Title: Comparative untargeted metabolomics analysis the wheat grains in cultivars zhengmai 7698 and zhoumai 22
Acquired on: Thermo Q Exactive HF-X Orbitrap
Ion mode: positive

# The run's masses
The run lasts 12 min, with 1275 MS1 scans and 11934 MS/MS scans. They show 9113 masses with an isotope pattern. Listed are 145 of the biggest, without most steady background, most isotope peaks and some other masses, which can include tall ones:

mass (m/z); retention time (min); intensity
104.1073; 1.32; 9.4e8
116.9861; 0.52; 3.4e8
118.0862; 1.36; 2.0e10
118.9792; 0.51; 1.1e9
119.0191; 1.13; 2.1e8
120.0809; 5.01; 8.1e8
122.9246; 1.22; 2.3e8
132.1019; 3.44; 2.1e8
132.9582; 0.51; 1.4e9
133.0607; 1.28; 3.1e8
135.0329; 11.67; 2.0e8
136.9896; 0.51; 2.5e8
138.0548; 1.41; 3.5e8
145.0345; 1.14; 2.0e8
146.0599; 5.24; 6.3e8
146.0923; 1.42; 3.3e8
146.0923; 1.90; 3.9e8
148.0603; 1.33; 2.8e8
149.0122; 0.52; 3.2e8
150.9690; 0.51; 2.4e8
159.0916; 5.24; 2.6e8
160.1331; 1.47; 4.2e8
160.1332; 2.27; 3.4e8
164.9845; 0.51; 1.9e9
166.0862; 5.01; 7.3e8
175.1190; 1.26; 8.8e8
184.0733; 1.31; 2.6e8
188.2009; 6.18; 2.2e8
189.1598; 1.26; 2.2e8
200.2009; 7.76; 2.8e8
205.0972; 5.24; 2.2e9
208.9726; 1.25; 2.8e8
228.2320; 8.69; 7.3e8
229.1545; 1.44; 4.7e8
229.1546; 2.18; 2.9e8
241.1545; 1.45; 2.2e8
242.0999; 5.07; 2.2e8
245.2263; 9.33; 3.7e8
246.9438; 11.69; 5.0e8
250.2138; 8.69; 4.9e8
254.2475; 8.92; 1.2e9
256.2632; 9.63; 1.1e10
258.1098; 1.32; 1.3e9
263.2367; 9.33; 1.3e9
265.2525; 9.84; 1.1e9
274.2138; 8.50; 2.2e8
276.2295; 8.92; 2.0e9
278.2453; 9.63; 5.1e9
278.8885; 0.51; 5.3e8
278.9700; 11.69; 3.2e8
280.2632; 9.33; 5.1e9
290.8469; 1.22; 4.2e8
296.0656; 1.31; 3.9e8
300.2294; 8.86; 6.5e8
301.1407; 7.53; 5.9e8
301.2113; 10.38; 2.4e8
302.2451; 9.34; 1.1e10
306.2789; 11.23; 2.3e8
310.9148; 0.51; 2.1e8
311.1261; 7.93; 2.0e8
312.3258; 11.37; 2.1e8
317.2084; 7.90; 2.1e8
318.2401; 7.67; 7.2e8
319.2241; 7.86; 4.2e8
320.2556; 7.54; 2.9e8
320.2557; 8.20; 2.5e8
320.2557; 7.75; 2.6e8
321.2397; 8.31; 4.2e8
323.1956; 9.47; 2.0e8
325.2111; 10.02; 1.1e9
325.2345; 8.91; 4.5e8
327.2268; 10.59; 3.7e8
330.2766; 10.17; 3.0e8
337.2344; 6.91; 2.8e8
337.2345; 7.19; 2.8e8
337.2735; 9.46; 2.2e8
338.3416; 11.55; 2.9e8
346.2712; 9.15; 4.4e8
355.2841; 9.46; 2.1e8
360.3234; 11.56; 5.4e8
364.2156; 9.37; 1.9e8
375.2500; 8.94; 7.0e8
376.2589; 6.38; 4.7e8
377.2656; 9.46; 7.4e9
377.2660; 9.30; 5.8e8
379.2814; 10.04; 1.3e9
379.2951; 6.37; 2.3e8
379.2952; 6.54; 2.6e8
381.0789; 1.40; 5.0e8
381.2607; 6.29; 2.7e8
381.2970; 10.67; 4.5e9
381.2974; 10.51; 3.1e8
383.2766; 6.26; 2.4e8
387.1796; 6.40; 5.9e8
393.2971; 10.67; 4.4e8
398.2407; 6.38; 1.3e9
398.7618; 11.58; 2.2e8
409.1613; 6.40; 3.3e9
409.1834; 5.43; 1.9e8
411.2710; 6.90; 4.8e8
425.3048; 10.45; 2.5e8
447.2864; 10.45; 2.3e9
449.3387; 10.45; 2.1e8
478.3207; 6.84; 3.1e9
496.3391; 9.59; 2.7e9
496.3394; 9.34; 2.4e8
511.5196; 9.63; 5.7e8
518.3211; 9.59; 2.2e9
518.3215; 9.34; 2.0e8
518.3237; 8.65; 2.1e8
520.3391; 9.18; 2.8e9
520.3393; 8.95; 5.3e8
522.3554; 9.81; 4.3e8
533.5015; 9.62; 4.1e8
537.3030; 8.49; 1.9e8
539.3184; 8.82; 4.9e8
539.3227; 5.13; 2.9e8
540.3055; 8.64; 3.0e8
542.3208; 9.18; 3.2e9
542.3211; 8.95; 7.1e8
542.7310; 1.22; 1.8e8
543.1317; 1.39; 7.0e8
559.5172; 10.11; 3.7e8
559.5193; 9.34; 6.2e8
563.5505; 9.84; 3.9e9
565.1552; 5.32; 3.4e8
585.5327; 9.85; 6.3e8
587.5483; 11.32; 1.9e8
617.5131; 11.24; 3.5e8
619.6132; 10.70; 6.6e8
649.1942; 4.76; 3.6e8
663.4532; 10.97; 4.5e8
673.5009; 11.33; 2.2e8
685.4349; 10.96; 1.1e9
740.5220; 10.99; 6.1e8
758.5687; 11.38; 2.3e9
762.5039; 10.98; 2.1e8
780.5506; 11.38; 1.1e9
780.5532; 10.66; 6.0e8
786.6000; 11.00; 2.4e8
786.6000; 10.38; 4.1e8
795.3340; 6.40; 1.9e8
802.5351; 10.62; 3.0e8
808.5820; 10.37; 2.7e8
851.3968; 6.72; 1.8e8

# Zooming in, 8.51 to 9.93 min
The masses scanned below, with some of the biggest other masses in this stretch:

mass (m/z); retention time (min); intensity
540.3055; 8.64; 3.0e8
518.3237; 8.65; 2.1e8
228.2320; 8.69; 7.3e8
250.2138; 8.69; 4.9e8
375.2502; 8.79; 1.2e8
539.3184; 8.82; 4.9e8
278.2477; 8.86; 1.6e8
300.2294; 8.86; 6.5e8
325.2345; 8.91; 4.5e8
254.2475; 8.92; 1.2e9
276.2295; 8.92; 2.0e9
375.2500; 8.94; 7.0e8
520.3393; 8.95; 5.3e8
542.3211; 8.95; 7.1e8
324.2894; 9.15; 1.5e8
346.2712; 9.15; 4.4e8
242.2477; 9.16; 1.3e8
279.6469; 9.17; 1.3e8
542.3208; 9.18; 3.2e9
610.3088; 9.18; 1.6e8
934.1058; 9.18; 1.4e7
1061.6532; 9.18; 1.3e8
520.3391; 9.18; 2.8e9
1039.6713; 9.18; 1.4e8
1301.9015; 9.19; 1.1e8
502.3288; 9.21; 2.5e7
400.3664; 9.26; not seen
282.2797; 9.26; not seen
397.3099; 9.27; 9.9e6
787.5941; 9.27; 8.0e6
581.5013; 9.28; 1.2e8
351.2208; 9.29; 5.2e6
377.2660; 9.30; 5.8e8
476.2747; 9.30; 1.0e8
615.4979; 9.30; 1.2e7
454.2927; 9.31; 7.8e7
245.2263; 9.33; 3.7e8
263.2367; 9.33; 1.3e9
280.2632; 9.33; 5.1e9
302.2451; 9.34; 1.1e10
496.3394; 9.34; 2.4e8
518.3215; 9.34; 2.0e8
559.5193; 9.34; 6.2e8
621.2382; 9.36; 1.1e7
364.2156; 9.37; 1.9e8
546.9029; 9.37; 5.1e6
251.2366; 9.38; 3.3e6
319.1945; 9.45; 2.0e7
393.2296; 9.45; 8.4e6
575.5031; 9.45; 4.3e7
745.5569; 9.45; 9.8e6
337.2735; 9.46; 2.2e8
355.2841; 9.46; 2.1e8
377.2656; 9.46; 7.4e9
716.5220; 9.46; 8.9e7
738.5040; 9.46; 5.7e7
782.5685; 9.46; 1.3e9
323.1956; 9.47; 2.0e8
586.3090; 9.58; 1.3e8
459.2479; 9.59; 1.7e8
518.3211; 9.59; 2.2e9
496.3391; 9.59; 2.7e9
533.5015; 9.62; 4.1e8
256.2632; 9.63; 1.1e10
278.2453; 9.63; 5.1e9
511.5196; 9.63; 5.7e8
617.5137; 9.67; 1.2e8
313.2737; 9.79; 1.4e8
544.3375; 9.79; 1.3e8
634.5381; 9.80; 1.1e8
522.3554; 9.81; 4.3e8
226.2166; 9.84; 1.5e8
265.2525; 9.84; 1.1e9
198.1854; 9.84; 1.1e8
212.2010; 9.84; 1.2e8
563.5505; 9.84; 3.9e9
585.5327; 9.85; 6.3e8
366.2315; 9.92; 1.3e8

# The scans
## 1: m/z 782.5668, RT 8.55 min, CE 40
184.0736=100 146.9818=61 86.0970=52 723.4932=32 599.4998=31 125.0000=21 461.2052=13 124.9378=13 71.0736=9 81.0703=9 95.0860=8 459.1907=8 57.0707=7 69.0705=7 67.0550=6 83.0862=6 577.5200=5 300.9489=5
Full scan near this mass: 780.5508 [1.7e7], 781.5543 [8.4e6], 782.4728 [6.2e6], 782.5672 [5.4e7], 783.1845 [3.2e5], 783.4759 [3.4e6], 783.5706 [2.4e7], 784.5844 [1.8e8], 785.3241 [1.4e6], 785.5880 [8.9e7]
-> Fragments: 723.4932 C39H73NaO8P+, 146.9818 C2H5NaO4P+, 86.0970 C5H12N+. Composition C42H82NNaO8P+; not identified further. Likely class: Glycerophospholipids.

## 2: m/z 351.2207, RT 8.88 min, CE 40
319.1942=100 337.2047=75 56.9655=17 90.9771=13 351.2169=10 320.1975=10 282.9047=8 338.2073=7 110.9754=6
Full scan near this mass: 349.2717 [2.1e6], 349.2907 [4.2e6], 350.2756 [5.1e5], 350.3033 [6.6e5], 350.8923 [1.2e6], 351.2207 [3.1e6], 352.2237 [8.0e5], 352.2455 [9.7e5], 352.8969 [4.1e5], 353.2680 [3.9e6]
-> Neutral losses: CH4O to 319.1942. Tentative formulas, best first: C17H35O5S+ 0.31.

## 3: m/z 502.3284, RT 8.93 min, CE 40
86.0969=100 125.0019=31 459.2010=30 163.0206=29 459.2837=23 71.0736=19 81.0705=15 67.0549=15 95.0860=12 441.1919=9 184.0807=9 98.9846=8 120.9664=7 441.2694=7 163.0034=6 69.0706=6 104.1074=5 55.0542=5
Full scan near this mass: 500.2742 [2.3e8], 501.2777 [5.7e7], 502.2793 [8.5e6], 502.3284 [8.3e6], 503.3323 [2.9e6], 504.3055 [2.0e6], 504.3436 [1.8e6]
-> Assigned ions: 86.0969 C5H12N+, 81.0705 C6H9+, 67.0549 C5H7+. Tentative composition C26H49NO6P+. Likely class: Glycerophospholipids. The spectrum may be mixed.

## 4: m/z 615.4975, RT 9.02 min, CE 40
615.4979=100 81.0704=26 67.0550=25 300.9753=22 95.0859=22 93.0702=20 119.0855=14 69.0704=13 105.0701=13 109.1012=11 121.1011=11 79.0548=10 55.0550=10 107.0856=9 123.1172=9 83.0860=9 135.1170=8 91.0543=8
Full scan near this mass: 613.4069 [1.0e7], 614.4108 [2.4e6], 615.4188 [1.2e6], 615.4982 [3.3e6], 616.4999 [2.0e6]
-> Fragments with one fitting formula: 119.0855 C9H11+, 95.0859 C7H11+, 93.0702 C7H9+, 81.0704 C6H9+, 67.0550 C5H7+.

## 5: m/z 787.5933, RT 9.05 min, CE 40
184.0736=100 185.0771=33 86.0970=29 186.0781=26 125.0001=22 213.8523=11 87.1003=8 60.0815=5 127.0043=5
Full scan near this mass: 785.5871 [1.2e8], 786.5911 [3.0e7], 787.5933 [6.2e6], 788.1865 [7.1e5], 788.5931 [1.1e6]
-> Fragments with one fitting formula: 86.0970 C5H12N+, 60.0815 C3H10N+.

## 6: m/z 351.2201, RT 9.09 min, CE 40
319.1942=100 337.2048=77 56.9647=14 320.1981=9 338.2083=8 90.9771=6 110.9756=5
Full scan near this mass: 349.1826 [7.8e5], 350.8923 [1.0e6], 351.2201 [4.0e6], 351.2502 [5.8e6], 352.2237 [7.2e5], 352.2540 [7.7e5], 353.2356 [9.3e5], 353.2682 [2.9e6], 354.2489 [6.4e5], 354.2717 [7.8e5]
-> Neutral losses: CH4O to 319.1942. Tentative formulas, best first: C17H35O5S+ 0.51. The first would be C17H34O5S as [M+H]+. Under C17H35O5S+: assigned ions: 337.2048 C16H33O5S+, 319.1942 C16H31O4S+, 110.9756 CH3O4S+. The spectrum may be mixed.

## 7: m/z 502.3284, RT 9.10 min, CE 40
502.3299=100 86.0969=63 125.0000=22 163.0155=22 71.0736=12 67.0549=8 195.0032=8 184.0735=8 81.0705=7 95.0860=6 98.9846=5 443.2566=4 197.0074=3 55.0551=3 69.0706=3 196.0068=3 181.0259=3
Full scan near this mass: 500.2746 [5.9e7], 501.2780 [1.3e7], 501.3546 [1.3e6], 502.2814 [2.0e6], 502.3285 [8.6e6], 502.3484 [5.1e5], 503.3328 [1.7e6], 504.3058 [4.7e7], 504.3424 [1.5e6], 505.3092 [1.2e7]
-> Fragments: 163.0155 C5H8O4P+, 125.0000 C2H6O4P+, 86.0969 C5H12N+, 67.0549 C5H7+. C26H49NO6P+; most likely C26H48NO6P as [M+H]+. No structure assigned. Likely class: Glycerophospholipids.

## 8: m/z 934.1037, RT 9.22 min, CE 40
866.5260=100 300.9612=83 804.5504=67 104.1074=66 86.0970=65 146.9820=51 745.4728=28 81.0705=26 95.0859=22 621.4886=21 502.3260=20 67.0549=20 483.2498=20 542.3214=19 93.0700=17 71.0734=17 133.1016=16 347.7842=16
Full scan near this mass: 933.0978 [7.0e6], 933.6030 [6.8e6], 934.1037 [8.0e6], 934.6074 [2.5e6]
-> Fragments with one fitting formula: 104.1074 C5H14NO+, 95.0859 C7H11+, 86.0970 C5H12N+, 81.0705 C6H9+, 67.0549 C5H7+. Commonly read as 104.1074 (choline), 86.0970 (leucine or isoleucine immonium), though other structures fit. The spectrum may be mixed.

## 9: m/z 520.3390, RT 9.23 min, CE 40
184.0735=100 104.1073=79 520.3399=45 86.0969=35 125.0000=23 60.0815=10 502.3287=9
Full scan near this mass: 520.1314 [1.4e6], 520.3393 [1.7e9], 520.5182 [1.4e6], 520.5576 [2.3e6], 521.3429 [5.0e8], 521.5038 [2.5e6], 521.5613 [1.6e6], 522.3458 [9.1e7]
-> Peaks explained: 184.0735 C5H15NO4P+, 104.1073 C5H14NO+, 86.0969 C5H12N+. [M+H]+ of LPC 18:2, C26H50NO7P (rule-based lipid annotation).

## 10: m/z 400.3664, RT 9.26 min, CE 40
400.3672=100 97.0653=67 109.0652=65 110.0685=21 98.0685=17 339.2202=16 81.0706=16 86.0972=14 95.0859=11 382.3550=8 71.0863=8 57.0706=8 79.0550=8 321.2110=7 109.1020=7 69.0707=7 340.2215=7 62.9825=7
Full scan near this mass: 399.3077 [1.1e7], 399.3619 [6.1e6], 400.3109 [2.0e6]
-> Fragments with one fitting formula: 109.0652 C7H9O+, 97.0653 C6H9O+, 95.0859 C7H11+, 86.0972 C5H12N+, 81.0706 C6H9+.

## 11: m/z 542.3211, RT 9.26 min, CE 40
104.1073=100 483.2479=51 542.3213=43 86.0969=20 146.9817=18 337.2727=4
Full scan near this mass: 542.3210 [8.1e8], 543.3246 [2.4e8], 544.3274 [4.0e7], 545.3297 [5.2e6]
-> Comes out with scan 9, and the two masses fit one molecule, C26H50NO7P, as [M+H]+ there and [M+Na]+ here. The ion is then C26H50NNaO7P+.

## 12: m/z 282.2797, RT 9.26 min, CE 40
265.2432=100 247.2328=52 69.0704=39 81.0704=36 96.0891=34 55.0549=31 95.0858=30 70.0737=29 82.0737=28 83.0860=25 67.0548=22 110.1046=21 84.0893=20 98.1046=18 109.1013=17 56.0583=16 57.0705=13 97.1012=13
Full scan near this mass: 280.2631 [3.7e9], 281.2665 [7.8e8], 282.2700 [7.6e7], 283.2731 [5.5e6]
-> Fragments with one fitting formula: 95.0858 C7H11+, 83.0860 C6H11+, 81.0704 C6H9+, 69.0704 C5H9+, 55.0549 C4H7+.

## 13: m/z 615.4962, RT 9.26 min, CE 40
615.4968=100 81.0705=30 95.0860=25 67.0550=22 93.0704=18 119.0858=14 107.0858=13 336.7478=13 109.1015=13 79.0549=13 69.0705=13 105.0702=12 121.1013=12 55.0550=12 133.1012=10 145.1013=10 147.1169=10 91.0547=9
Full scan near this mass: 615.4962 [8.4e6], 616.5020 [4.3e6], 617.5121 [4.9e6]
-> C39H67O5+; most likely C39H66O5 as [M+H]+. No structure assigned. Likely class: Glycerolipids.

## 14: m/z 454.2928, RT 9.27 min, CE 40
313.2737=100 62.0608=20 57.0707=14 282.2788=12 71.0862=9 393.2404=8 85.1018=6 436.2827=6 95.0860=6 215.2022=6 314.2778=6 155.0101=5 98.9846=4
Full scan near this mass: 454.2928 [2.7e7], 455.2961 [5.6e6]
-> Assigned product ions: 313.2737 C19H37O3+, 62.0608 C2H8NO+, 57.0707 C4H9+. Lipid: LPE 16:0 (C21H44NO7P, [M+H]+).

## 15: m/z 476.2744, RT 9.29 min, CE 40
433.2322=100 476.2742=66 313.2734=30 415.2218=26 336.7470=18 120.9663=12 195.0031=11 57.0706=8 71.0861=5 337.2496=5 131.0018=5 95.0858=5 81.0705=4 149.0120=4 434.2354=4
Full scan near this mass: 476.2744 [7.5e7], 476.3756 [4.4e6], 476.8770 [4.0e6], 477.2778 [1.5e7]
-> Comes out with scan 14, and the two masses fit one molecule, C21H44NO7P, as [M+H]+ there and [M+Na]+ here. Assigned product ions: 433.2322 C19H39NaO7P+, 415.2218 C19H37NaO6P+, 313.2734 C19H37O3+, 195.0031 C3H9NaO6P+, 71.0861 C5H11+, 57.0706 C4H9+. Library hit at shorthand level: LPE 16:0 | C21H44NO7P | [M+Na]+. Belongs to lysophosphatidylethanolamine.

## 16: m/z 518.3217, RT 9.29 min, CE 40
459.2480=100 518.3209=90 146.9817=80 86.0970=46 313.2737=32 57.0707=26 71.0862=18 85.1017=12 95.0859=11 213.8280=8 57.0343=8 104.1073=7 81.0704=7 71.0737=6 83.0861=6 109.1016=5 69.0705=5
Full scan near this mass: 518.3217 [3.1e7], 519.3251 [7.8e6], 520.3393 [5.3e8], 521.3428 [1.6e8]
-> Fragments: 459.2480 C21H41NaO7P+, 146.9817 C2H5NaO4P+. Composition C24H50NNaO7P+; not identified further. Likely class: Glycerophospholipids.

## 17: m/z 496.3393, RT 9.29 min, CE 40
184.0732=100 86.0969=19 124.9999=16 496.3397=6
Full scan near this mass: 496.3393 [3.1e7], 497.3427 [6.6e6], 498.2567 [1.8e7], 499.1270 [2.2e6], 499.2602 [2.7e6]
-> Peaks explained: 184.0732 C5H15NO4P+, 124.9999 C2H6O4P+, 86.0969 C5H12N+. Level 3: LPC 16:0 | C24H50NO7P | [M+H]+.

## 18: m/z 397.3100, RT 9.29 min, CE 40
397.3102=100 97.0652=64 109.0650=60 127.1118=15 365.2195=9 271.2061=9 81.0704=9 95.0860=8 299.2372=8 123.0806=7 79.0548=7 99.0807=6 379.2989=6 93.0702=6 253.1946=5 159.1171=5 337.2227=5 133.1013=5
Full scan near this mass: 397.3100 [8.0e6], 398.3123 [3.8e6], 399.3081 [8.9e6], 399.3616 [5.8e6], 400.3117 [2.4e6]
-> Assigned product ions: 127.1118 C8H15O+, 109.0650 C7H9O+, 97.0652 C6H9O+. C27H41O2+; most likely C27H40O2 as [M+H]+. No structure assigned. Likely class: Steroids and steroid derivatives.
Ranked candidates for C27H40O2 [M+H]+: CC(C)C(=O)C=CC(C)C1CCC2C3CCC4=CC(=O)CCC4(C)C3CCC12C (in silico), p=10%; C=CC(C)CC(=O)C(C)C1CCC2C3CCC4=CC(=O)CCC4(C)C3CCC12C, p=5%; C=C1CCC(O)CC1=CC=C1CCCC2(C)C1CCC2C(C)C=CC(=O)C(C)C, p=5%; none of these, p=80%

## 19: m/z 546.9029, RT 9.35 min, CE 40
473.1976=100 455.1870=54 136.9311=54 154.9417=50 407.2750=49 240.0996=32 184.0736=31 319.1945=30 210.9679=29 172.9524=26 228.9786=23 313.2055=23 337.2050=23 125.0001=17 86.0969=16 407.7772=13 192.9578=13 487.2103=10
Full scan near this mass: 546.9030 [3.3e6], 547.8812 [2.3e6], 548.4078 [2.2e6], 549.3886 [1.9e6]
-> Fragments with one fitting formula: 86.0969 C5H12N+.

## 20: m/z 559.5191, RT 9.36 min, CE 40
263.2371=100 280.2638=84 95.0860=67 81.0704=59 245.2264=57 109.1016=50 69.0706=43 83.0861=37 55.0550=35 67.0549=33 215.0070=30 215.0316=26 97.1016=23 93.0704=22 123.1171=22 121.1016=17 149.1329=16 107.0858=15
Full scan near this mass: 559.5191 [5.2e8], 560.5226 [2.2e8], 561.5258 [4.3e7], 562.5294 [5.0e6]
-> Composition C36H67N2O2+; not identified further. Likely class: Fatty Acyls.

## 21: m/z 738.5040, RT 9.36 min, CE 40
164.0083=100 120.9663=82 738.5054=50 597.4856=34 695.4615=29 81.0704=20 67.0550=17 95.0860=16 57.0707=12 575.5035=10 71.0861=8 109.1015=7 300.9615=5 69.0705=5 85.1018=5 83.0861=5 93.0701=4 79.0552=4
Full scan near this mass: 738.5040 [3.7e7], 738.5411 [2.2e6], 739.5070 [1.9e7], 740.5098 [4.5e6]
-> Fragment formulas: 695.4615 C37H69NaO8P+, 164.0083 C2H8NNaO4P+, 95.0860 C7H11+, 81.0704 C6H9+, 67.0550 C5H7+, 57.0707 C4H9+. C39H74NNaO8P+; most likely C39H74NO8P as [M+Na]+. No structure assigned. Likely class: Glycerophospholipids.

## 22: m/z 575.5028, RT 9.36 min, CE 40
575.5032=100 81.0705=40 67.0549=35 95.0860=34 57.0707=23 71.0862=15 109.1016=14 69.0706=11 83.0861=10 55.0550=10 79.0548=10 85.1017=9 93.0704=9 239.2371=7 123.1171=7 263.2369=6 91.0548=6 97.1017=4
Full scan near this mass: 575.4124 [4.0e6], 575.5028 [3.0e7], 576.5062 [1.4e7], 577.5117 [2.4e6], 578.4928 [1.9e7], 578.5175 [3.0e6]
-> Fragments: 95.0860 C7H11+, 81.0705 C6H9+, 67.0549 C5H7+, 57.0707 C4H9+. Composition C37H67O4+; not identified further. Likely class: Glycerolipids.

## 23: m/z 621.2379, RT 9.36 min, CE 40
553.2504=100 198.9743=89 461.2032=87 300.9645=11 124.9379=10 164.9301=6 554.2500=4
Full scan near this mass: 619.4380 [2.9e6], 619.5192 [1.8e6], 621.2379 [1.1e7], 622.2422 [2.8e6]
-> Tentative formulas, best first: C35H36F3N2O3S+ 0.34.

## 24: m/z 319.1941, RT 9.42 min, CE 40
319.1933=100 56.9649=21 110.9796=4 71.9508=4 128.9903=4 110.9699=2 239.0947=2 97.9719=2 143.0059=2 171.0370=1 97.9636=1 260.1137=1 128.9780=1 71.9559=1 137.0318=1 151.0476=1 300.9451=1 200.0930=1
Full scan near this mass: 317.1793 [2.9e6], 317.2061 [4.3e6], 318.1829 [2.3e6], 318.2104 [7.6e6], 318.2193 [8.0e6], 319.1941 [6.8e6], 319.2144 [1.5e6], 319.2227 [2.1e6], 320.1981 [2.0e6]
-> Probably not a sample metabolite as such: calcium adduct ion, CaC18H31O2+.

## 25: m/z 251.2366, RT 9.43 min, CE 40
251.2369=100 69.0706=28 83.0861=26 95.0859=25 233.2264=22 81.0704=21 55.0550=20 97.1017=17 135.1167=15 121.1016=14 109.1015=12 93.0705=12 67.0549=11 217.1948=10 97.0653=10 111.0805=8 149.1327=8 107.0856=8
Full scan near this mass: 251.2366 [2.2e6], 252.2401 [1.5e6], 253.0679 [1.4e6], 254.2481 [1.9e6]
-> Neutral losses: H2O to 233.2264. Fragments with one fitting formula: 97.1017 C7H13+, 95.0859 C7H11+, 83.0861 C6H11+, 81.0704 C6H9+, 69.0706 C5H9+.

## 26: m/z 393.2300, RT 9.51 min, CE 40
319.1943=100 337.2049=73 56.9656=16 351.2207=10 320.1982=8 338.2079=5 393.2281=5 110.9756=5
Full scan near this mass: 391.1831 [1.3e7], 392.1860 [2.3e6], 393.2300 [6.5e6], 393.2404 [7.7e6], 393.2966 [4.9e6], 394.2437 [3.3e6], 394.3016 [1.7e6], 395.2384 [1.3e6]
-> Tentative formulas, best first: C19H37O6S+ 0.10. The spectrum may be mixed.

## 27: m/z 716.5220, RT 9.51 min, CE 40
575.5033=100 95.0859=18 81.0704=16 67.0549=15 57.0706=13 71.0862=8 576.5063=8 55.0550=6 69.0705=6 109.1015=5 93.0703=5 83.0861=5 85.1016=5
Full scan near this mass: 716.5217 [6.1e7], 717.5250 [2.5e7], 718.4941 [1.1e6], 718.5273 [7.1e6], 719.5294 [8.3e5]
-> Comes out with scan 21, and together they fit one molecule, C39H74NO8P, as [M+Na]+ there and [M+H]+ here. Assigned ions: 575.5033 C37H67O4+, 95.0859 C7H11+, 81.0704 C6H9+. PE 34:2, C39H74NO8P, [M+H]+; phosphatidylethanolamine by its class-specific fragments.

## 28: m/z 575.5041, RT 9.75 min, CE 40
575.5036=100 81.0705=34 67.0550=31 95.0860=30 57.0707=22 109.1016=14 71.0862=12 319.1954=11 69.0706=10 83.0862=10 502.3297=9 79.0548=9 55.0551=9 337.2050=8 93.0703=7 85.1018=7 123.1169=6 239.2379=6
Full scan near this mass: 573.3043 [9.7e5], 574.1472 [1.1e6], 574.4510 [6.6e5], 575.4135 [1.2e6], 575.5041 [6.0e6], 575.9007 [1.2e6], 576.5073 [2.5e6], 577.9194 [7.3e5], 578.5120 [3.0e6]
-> This mass peaks at the same time as that of scan 27, whose fragments include this mass, so it may be a piece broken off in the ion source. Going by this scan only: Fragments with one fitting formula: 109.1016 C8H13+, 95.0860 C7H11+, 81.0705 C6H9+, 67.0550 C5H7+, 57.0707 C4H9+.

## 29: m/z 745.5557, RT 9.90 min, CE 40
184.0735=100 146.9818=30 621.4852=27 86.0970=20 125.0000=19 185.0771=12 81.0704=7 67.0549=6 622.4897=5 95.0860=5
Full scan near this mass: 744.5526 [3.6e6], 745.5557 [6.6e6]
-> Tentative composition C41H79NO8P+.

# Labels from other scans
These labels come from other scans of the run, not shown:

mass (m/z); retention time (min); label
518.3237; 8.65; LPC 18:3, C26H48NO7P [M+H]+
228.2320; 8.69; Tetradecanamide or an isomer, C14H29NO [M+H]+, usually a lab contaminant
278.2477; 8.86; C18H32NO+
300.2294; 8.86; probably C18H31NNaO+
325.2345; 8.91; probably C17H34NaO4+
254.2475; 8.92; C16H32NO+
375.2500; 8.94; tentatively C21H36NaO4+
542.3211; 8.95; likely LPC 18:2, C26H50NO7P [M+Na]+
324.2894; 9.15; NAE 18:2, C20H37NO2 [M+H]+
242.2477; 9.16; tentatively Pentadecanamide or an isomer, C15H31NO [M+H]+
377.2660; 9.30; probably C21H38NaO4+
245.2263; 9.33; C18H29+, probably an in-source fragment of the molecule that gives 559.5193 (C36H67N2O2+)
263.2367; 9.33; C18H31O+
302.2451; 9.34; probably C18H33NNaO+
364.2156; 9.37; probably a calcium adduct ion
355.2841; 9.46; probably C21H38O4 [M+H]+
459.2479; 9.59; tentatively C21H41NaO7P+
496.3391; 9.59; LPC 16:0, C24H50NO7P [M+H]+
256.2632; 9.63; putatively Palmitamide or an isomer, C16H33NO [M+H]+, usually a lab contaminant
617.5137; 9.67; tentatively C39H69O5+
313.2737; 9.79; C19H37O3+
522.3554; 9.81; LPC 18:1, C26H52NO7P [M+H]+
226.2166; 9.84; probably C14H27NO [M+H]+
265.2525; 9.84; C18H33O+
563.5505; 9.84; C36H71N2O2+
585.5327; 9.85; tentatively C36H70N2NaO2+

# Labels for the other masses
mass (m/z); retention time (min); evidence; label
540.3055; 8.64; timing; probably [M+Na]+ of the molecule that gives 518.3237 (LPC 18:3)
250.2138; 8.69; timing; probably [M+Na]+ of the molecule that gives 228.2320 (Tetradecanamide or an isomer), usually a lab contaminant
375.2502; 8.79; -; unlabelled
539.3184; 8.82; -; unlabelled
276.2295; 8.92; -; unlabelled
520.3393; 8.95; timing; probably [M+H]+ of the molecule that gives 542.3211 (likely LPC 18:2)
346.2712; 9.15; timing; probably [M+Na]+ of the molecule that gives 324.2894 (NAE 18:2)
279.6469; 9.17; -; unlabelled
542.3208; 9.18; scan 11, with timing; probably [M+Na]+ of the molecule that gives 520.3391 (LPC 18:2)
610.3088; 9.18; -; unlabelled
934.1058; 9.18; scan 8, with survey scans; probably an isotope peak of 933.1015
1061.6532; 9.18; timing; probably [2M+Na]+ of the molecule that gives 520.3391 (LPC 18:2)
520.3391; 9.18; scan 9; LPC 18:2, C26H50NO7P [M+H]+
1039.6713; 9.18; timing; probably [2M+H]+ of the molecule that gives 520.3391 (LPC 18:2)
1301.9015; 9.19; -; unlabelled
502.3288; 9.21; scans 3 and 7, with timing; probably [M+H-H2O]+ of the molecule that gives 520.3391 (LPC 18:2)
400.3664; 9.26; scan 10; unlabelled
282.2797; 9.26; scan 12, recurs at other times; unlabelled (perhaps background, or a peak's tail)
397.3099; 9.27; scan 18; probably C27H40O2 [M+H]+
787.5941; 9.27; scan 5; unlabelled
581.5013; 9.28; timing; probably [2M+Na]+ of the molecule that gives 302.2451 (C18H33NO)
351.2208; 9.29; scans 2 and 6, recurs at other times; unlabelled (perhaps background, or a peak's tail)
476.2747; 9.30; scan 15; putatively LPE 16:0, C21H44NO7P [M+Na]+
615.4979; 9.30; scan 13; probably C39H66O5 [M+H]+
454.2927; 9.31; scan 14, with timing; probably [M+H]+ of the molecule that gives 476.2747 (putatively LPE 16:0)
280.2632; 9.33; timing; probably [M+H]+ of the molecule that gives 302.2451 (C18H33NO)
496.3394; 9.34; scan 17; LPC 16:0, C24H50NO7P [M+H]+
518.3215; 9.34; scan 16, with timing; probably [M+Na]+ of the molecule that gives 496.3394 (LPC 16:0)
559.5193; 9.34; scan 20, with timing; probably [2M+H]+ of the molecule that gives 302.2451 (C18H33NO)
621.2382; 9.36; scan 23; unlabelled
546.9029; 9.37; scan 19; unlabelled
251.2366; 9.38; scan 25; unlabelled
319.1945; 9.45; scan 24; probably a calcium adduct ion
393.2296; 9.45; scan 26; unlabelled
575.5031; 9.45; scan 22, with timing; C37H67O4+, probably an in-source fragment of the molecule that gives 716.5220 (PE 34:2)
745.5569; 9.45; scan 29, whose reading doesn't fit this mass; unlabelled
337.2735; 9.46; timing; probably [M+H-H2O]+ of the molecule that gives 355.2841 (C21H38O4)
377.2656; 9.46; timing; probably [M+Na]+ of the molecule that gives 355.2841 (C21H38O4)
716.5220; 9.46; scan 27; PE 34:2, C39H74NO8P [M+H]+
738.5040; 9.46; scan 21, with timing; probably [M+Na]+ of the molecule that gives 716.5220 (PE 34:2)
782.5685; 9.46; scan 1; C42H82NNaO8P+
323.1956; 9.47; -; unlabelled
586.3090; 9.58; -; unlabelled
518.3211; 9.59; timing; probably [M+Na]+ of the molecule that gives 496.3391 (LPC 16:0)
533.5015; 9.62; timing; probably [2M+Na]+ of the molecule that gives 256.2632 (putatively Palmitamide or an isomer), usually a lab contaminant
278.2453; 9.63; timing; probably [M+Na]+ of the molecule that gives 256.2632 (putatively Palmitamide or an isomer), usually a lab contaminant
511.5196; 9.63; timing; probably [2M+H]+ of the molecule that gives 256.2632 (putatively Palmitamide or an isomer), usually a lab contaminant
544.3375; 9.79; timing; probably [M+Na]+ of the molecule that gives 522.3554 (LPC 18:1)
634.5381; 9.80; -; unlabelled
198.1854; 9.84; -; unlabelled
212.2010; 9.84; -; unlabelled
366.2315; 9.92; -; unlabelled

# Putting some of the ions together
- At 8.65 min, 2 masses probably come from one molecule, LPC 18:3 (C26H48NO7P): 518.3237 [M+H]+ and 540.3055 [M+Na]+.
- At 8.69 min, 2 masses probably come from one molecule, Tetradecanamide or an isomer (C14H29NO), usually a lab contaminant: 228.2320 [M+H]+ and 250.2138 [M+Na]+.
- At 8.95 min, 2 masses probably come from one molecule, likely LPC 18:2 (C26H50NO7P): 542.3211 [M+Na]+ and 520.3393 [M+H]+.
- At 9.15 min, 2 masses probably come from one molecule, NAE 18:2 (C20H37NO2): 324.2894 [M+H]+ and 346.2712 [M+Na]+.
- At 9.18 min, 5 masses probably come from one molecule, LPC 18:2 (C26H50NO7P): 520.3391 [M+H]+, 542.3208 [M+Na]+, 502.3288 [M+H-H2O]+, 1039.6713 [2M+H]+ and 1061.6532 [2M+Na]+.
- At 9.30 min, 2 masses probably come from one molecule, putatively LPE 16:0 (C21H44NO7P): 476.2747 [M+Na]+ and 454.2927 [M+H]+.
- At 9.34 min, 2 masses probably come from one molecule, LPC 16:0 (C24H50NO7P): 496.3394 [M+H]+ and 518.3215 [M+Na]+.
- At 9.34 min, 4 masses probably come from one molecule, C18H33NO: 302.2451 [M+Na]+, 280.2632 [M+H]+, 559.5193 [2M+H]+ and 581.5013 [2M+Na]+.
- At 9.46 min, 3 masses probably come from one molecule, PE 34:2 (C39H74NO8P): 716.5220 [M+H]+, 738.5040 [M+Na]+ and 575.5031 fragment.
- At 9.46 min, 3 masses probably come from one molecule, C21H38O4: 355.2841 [M+H]+, 377.2656 [M+Na]+ and 337.2735 [M+H-H2O]+.
- At 9.59 min, 2 masses probably come from one molecule, LPC 16:0 (C24H50NO7P): 496.3391 [M+H]+ and 518.3211 [M+Na]+.
- At 9.63 min, 4 masses probably come from one molecule, putatively Palmitamide or an isomer (C16H33NO), usually a lab contaminant: 256.2632 [M+H]+, 278.2453 [M+Na]+, 511.5196 [2M+H]+ and 533.5015 [2M+Na]+.
- At 9.81 min, 2 masses probably come from one molecule, LPC 18:1 (C26H52NO7P): 522.3554 [M+H]+ and 544.3375 [M+Na]+.